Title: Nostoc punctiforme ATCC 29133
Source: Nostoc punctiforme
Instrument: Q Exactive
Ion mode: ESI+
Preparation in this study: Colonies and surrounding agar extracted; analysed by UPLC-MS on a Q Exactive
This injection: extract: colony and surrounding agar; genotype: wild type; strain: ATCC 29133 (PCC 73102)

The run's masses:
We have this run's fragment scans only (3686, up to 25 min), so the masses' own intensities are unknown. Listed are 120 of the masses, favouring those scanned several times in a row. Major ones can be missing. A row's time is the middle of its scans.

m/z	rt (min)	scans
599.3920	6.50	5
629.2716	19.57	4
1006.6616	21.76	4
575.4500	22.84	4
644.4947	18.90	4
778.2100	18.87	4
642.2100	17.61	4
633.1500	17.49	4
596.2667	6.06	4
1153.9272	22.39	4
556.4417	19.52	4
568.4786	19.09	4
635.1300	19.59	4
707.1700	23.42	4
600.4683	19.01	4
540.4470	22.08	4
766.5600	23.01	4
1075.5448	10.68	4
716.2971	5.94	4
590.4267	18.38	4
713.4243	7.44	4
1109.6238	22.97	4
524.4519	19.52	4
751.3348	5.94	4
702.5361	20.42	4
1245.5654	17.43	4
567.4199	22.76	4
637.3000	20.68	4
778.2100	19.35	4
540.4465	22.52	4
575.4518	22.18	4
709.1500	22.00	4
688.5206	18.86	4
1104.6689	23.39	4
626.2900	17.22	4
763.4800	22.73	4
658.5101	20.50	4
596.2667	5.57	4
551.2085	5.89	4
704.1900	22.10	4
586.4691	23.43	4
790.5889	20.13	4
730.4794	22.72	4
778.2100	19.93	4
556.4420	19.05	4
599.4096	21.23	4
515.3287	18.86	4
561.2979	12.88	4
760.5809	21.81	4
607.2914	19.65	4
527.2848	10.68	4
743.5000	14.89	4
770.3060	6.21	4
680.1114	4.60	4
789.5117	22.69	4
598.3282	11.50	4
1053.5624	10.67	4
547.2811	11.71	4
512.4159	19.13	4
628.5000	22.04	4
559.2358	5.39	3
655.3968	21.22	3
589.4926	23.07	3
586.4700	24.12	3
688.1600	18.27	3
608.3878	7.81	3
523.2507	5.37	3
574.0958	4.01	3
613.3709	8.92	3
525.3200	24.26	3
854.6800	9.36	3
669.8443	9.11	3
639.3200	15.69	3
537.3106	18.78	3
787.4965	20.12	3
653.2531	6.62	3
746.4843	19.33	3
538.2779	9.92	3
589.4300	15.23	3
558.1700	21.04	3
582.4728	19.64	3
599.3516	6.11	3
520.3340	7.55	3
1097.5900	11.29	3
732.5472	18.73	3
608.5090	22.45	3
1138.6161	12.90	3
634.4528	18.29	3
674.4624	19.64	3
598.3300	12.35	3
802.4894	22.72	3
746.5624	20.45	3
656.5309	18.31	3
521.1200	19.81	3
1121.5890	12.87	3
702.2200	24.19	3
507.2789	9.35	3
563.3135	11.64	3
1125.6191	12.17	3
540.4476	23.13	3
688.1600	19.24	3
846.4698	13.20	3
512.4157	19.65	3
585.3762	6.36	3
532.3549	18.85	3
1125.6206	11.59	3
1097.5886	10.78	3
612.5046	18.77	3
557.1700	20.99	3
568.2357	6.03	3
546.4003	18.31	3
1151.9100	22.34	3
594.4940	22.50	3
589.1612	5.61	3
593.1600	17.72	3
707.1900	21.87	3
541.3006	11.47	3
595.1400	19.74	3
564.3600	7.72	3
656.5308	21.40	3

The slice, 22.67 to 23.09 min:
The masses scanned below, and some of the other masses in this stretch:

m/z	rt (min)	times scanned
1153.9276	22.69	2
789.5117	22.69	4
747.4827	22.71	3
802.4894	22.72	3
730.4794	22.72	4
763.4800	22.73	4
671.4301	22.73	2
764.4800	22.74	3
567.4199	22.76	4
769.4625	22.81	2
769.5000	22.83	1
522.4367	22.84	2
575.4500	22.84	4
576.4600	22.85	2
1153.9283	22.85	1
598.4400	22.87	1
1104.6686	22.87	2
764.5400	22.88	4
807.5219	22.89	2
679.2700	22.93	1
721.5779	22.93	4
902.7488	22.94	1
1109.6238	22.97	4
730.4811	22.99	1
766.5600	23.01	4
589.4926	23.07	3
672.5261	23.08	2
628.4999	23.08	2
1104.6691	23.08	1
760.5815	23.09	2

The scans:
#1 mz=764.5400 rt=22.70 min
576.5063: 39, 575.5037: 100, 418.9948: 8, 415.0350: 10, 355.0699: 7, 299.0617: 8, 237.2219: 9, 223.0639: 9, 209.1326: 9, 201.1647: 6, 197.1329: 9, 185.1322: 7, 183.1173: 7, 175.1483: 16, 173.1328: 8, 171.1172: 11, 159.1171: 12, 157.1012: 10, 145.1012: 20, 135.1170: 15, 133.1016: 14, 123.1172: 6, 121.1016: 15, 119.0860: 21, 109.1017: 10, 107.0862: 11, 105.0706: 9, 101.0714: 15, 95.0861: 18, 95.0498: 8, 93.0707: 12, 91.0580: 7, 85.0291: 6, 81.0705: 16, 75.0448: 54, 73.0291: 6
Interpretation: PG 34:2, C40H75O10P, [M+NH4]+; phosphatidylglycerol (or its isomer BMP) by its class-specific fragments. Only the total of carbons and double bonds is known.
Fragment ions: 73.0291 = C3H5O2+; 75.0448 = C3H7O2+; 81.0705 = C6H9+; 85.0291 = C4H5O2+; 93.0707 = C7H9+; 95.0498 = C6H7O+; 95.0861 = C7H11+; 105.0706 = C8H9+; 107.0862 = C8H11+; 109.1017 = C8H13+; 119.0860 = C9H11+; 121.1016 = C9H13+; 123.1172 = C9H15+; 133.1016 = C10H13+; 135.1170 = C10H15+; 145.1012 = C11H13+; 157.1012 = C12H13+; 159.1171 = C12H15+; 171.1172 = C13H15+; 173.1328 = C13H17+; 175.1483 = C13H19+; 183.1173 = C14H15+; 197.1329 = C15H17+; 201.1647 = C15H21+; 209.1326 = C16H17+; 237.2219 = C16H29O+; 575.5037 = C37H67O4+

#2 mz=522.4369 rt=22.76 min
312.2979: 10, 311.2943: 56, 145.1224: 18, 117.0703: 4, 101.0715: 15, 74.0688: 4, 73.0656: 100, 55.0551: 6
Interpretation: C28H60NO7+; most likely C28H56O7 as [M+NH4]+. No structure assigned.
Fragment ions: 55.0551 = C4H7+; 73.0656 = C4H9O+; 117.0703 = C9H9+; 145.1224 = C8H17O2+

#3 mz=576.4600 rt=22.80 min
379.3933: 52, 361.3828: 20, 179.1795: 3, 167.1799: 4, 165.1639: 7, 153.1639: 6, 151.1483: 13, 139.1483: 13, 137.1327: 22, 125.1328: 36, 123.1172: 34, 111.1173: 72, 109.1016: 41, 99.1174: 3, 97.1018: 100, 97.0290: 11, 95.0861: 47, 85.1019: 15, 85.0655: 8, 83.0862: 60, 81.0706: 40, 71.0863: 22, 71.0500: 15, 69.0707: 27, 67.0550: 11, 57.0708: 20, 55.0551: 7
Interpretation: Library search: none. Candidate ion formulas, none certain: C35H62NO5+, score 0.36. Fragments with one fitting formula: 165.1639 C12H21+, 153.1639 C11H21+, 151.1483 C11H19+, 139.1483 C10H19+, 137.1327 C10H17+, 125.1328 C9H17+, 123.1172 C9H15+, 111.1173 C8H15+, 109.1016 C8H13+, 97.1018 C7H13+, 97.0290 C5H5O2+, 95.0861 C7H11+, 85.1019 C6H13+, 85.0655 C5H9O+, 83.0862 C6H11+, 81.0706 C6H9+, 71.0863 C5H11+, 71.0500 C4H7O+, 69.0707 C5H9+, 67.0550 C5H7+, 57.0708 C4H9+, 55.0551 C4H7+.

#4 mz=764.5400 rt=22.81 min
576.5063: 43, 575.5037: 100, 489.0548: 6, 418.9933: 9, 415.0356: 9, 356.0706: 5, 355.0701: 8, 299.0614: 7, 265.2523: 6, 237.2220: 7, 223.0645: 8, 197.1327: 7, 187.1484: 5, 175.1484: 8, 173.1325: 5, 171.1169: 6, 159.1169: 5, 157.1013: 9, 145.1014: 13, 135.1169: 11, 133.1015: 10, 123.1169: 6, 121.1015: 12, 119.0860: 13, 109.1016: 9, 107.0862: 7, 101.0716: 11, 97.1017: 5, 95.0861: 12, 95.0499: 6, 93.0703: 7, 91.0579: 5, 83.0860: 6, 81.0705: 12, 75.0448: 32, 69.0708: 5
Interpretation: Level 3: PG 34:2 | C40H75O10P | [M+NH4]+.
Fragment ions: 69.0708 = C5H9+; 75.0448 = C3H7O2+; 81.0705 = C6H9+; 83.0860 = C6H11+; 93.0703 = C7H9+; 95.0499 = C6H7O+; 95.0861 = C7H11+; 97.1017 = C7H13+; 107.0862 = C8H11+; 109.1016 = C8H13+; 119.0860 = C9H11+; 121.1015 = C9H13+; 123.1169 = C9H15+; 133.1015 = C10H13+; 135.1169 = C10H15+; 145.1014 = C11H13+; 157.1013 = C12H13+; 159.1169 = C12H15+; 171.1169 = C13H15+; 173.1325 = C13H17+; 175.1484 = C13H19+; 187.1484 = C14H19+; 197.1327 = C15H17+; 237.2220 = C16H29O+; 575.5037 = C37H67O4+

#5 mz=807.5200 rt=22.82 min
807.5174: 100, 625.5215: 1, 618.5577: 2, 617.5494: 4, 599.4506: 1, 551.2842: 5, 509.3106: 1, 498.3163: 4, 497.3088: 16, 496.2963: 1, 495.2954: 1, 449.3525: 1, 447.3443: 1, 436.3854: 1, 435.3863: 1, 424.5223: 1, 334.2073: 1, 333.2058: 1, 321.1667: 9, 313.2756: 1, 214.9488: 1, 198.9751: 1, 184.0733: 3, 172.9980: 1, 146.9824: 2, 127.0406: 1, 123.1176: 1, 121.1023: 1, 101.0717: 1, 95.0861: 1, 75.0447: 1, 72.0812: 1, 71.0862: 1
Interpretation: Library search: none. No confident formula. Fragments with one fitting formula: 95.0861 C7H11+, 75.0447 C3H7O2+.

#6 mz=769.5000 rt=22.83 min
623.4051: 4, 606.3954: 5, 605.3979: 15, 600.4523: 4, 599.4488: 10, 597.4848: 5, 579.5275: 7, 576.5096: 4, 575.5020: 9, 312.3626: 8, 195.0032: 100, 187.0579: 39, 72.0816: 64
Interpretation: C40H75NaO10P+; most likely C40H75O10P as [M+Na]+. No structure assigned. Class: Glycerophospholipids.
Fragment ions: 187.0579 = C6H12NaO5+; 195.0032 = C3H9NaO6P+; 575.5020 = C35H68NaO4+; 605.3979 = C33H59NaO6P+

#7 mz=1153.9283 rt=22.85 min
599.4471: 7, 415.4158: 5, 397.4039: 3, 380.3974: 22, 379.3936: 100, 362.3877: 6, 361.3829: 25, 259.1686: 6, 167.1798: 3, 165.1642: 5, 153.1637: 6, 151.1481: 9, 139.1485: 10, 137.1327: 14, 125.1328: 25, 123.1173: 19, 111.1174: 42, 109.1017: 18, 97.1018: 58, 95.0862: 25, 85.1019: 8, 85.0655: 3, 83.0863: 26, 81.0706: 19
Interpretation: Best ion formula, uncertain: C64H129O16+.
Fragment ions: 81.0706 = C6H9+; 83.0863 = C6H11+; 85.1019 = C6H13+; 95.0862 = C7H11+; 97.1018 = C7H13+; 109.1017 = C8H13+; 111.1174 = C8H15+; 123.1173 = C9H15+; 125.1328 = C9H17+; 137.1327 = C10H17+; 139.1485 = C10H19+; 151.1481 = C11H19+; 153.1637 = C11H21+; 165.1642 = C12H21+; 361.3829 = C26H49+; 379.3936 = C26H51O+; 415.4158 = C26H55O3+

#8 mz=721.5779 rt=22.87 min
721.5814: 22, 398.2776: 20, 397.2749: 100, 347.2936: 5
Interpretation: C42H82NaO5S+; most likely C42H82O5S as [M+Na]+. No structure assigned. This ion alone may not settle the call.
Fragment ions: 347.2936 = C21H40NaO2+; 397.2749 = C21H42NaO3S+; 721.5814 = C42H82NaO5S+ (precursor)

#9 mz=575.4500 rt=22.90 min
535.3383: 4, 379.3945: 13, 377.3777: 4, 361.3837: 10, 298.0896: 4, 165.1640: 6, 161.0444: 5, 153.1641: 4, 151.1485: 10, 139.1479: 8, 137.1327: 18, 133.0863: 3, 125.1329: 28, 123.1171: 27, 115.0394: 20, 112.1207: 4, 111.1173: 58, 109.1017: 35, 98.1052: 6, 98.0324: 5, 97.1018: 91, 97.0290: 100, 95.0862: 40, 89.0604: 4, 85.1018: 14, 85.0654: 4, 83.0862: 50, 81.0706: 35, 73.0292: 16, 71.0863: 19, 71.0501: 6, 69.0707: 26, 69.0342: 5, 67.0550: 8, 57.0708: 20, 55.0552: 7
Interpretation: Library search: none. Candidate ion formulas, none certain: C32H63O8+, score 0.27. Fragments with one fitting formula: 165.1640 C12H21+, 151.1485 C11H19+, 139.1479 C10H19+, 137.1327 C10H17+, 125.1329 C9H17+, 123.1171 C9H15+, 115.0394 C5H7O3+, 111.1173 C8H15+, 109.1017 C8H13+, 97.1018 C7H13+, 97.0290 C5H5O2+, 95.0862 C7H11+, 85.1018 C6H13+, 83.0862 C6H11+, 81.0706 C6H9+, 73.0292 C3H5O2+, 71.0863 C5H11+, 71.0501 C4H7O+, 69.0707 C5H9+, 69.0342 C4H5O+, 67.0550 C5H7+, 57.0708 C4H9+, 55.0552 C4H7+.

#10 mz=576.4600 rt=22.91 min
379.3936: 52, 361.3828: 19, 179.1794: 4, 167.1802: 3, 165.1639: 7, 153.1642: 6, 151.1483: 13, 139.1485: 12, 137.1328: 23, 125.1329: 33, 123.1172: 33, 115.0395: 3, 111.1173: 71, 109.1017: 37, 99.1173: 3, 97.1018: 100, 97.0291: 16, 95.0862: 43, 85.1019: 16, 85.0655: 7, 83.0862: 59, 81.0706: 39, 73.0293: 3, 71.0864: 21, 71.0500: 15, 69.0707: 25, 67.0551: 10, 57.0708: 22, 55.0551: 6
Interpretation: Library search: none. Candidate ion formulas, none certain: C35H62NO5+, score 0.36. Fragments with one fitting formula: 165.1639 C12H21+, 153.1642 C11H21+, 151.1483 C11H19+, 139.1485 C10H19+, 137.1328 C10H17+, 125.1329 C9H17+, 123.1172 C9H15+, 111.1173 C8H15+, 109.1017 C8H13+, 97.1018 C7H13+, 97.0291 C5H5O2+, 95.0862 C7H11+, 85.1019 C6H13+, 85.0655 C5H9O+, 83.0862 C6H11+, 81.0706 C6H9+, 71.0864 C5H11+, 71.0500 C4H7O+, 69.0707 C5H9+, 67.0551 C5H7+, 57.0708 C4H9+, 55.0551 C4H7+.

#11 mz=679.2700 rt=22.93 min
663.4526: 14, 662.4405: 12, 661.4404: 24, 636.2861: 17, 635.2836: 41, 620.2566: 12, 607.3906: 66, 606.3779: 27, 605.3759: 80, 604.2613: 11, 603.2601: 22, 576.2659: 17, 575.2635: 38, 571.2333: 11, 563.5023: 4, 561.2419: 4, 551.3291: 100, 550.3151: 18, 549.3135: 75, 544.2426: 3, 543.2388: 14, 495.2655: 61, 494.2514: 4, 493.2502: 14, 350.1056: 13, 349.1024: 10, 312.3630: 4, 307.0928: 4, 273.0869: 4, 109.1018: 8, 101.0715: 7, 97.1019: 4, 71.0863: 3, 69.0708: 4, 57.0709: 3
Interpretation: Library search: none. No confident formula. Mass differences fit CO2 to 635.2836. Fragments with one fitting formula: 109.1018 C8H13+, 101.0715 C4H9N2O+.

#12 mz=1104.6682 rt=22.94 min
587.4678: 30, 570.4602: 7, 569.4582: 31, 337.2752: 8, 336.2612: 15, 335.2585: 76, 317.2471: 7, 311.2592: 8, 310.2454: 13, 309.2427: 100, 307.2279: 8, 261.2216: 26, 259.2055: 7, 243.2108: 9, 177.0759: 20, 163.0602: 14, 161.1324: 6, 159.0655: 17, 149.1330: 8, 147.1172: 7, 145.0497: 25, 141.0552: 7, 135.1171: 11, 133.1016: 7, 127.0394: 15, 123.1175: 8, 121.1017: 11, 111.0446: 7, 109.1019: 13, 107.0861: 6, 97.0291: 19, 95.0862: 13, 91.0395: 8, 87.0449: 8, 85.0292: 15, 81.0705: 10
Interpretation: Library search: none. No confident formula. Fragments with one fitting formula: 161.1324 C12H17+, 149.1330 C11H17+, 147.1172 C11H15+, 141.0552 C7H9O3+, 135.1171 C10H15+, 133.1016 C10H13+, 123.1175 C9H15+, 121.1017 C9H13+, 111.0446 C6H7O2+, 109.1019 C8H13+, 107.0861 C8H11+, 97.0291 C5H5O2+, 95.0862 C7H11+, 91.0395 C3H7O3+, 87.0449 C4H7O2+, 85.0292 C4H5O2+, 81.0705 C6H9+.

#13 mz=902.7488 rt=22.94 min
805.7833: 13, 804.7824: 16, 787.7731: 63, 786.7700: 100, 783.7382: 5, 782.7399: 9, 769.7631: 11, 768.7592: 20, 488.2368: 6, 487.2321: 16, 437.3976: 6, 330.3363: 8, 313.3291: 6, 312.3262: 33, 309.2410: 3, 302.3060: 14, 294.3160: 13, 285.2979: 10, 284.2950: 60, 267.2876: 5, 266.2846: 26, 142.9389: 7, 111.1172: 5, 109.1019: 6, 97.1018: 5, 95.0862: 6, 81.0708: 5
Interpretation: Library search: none. No confident formula. Fragments with one fitting formula: 111.1172 C8H15+, 109.1019 C8H13+, 97.1018 C7H13+, 95.0862 C7H11+, 81.0708 C6H9+.

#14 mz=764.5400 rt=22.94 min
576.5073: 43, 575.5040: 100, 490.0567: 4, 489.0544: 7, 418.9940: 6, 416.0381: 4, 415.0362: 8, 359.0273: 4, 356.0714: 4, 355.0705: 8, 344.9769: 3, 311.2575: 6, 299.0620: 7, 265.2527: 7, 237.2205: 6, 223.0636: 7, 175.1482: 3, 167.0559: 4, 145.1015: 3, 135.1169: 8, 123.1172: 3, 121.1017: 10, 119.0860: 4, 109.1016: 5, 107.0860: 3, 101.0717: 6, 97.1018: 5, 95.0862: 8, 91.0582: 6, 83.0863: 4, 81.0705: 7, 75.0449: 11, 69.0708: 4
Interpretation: Lipid: PG 34:2 (C40H75O10P, [M+NH4]+). Sum composition; the individual chains are not resolved.
Fragment ions: 69.0708 = C5H9+; 75.0449 = C3H7O2+; 81.0705 = C6H9+; 83.0863 = C6H11+; 95.0862 = C7H11+; 97.1018 = C7H13+; 109.1016 = C8H13+; 121.1017 = C9H13+; 135.1169 = C10H15+; 265.2527 = C18H33O+; 575.5040 = C37H67O4+

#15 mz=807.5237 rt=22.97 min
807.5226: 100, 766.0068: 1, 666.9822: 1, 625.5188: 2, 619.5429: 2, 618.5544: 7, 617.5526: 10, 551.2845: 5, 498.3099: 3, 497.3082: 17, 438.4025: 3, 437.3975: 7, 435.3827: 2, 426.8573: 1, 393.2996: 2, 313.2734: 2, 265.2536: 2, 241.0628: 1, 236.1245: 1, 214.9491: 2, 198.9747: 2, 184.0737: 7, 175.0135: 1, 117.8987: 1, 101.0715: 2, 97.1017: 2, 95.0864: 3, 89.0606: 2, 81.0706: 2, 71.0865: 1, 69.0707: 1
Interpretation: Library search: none. No confident formula. Fragments with one fitting formula: 101.0715 C4H9N2O+, 97.1017 C7H13+, 95.0864 C7H11+, 89.0606 C4H9O2+, 81.0706 C6H9+, 71.0865 C5H11+, 69.0707 C5H9+.

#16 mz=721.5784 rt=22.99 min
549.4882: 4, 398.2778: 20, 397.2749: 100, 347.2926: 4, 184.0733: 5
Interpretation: C42H82NaO5S+; most likely C42H82O5S as [M+Na]+. No structure assigned. This ion alone may not settle the call.
Fragment ions: 347.2926 = C21H40NaO2+; 397.2749 = C21H42NaO3S+

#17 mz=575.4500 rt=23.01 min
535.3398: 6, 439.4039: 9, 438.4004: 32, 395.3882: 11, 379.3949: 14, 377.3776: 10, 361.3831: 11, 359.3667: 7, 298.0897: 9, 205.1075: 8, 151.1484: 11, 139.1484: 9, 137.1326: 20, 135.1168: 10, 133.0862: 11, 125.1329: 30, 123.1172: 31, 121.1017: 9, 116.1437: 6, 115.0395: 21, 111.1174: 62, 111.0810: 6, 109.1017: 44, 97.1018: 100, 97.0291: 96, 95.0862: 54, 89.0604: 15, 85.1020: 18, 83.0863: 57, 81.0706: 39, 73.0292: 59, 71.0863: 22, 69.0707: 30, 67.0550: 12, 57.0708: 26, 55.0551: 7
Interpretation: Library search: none. Candidate ion formulas, none certain: C32H63O8+, score 0.28. Mass differences fit C6H12O6 to 395.3882. Fragments with one fitting formula: 151.1484 C11H19+, 139.1484 C10H19+, 137.1326 C10H17+, 135.1168 C10H15+, 125.1329 C9H17+, 123.1172 C9H15+, 121.1017 C9H13+, 116.1437 C7H18N+, 115.0395 C5H7O3+, 111.1174 C8H15+, 111.0810 C7H11O+, 109.1017 C8H13+, 97.1018 C7H13+, 97.0291 C5H5O2+, 95.0862 C7H11+, 89.0604 C4H9O2+, 85.1020 C6H13+, 83.0863 C6H11+, 81.0706 C6H9+, 73.0292 C3H5O2+, 71.0863 C5H11+, 69.0707 C5H9+, 67.0550 C5H7+, 57.0708 C4H9+, 55.0551 C4H7+.

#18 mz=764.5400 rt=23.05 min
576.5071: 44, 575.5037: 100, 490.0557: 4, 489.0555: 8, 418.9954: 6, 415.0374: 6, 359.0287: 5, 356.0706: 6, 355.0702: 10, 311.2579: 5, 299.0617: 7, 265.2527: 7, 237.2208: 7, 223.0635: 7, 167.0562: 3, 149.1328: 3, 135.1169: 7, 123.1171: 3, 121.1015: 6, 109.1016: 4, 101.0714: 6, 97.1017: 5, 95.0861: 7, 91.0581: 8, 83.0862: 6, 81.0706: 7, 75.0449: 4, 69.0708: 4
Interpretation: Fragments are those of a phosphatidylglycerol (or its isomer BMP). Mass fits PG 34:2, C40H75O10P, as [M+NH4]+.
Fragment ions: 81.0706 = C6H9+; 83.0862 = C6H11+; 95.0861 = C7H11+; 97.1017 = C7H13+; 109.1016 = C8H13+; 121.1015 = C9H13+; 135.1169 = C10H15+; 265.2527 = C18H33O+; 311.2579 = C19H35O3+; 575.5037 = C37H67O4+

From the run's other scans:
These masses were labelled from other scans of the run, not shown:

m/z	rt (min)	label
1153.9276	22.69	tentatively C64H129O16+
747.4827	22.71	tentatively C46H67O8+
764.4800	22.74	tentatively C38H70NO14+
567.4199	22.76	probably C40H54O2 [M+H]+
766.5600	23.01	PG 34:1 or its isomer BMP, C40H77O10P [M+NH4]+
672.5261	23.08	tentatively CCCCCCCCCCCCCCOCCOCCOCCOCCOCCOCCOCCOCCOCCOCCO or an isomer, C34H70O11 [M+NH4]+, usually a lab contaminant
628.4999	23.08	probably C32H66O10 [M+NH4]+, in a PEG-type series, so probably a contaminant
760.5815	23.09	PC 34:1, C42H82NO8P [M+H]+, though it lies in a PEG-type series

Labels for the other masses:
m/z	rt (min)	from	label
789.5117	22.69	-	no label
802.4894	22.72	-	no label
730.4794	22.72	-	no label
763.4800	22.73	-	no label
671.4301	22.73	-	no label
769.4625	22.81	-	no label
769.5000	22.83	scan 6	probably C40H75O10P [M+Na]+
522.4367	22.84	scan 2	probably C28H56O7 [M+NH4]+
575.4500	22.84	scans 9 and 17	no label
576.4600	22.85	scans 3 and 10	no label
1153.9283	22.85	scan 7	tentatively C64H129O16+
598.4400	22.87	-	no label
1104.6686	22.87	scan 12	no label
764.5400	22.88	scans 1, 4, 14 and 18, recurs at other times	PG 34:2 or its isomer BMP, C40H75O10P [M+NH4]+ (perhaps background, or a peak's tail)
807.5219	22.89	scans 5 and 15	no label
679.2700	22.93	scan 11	no label
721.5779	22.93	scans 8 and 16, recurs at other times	probably C42H82O5S [M+Na]+ (perhaps background, or a peak's tail)
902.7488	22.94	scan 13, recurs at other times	no label (perhaps background, or a peak's tail)
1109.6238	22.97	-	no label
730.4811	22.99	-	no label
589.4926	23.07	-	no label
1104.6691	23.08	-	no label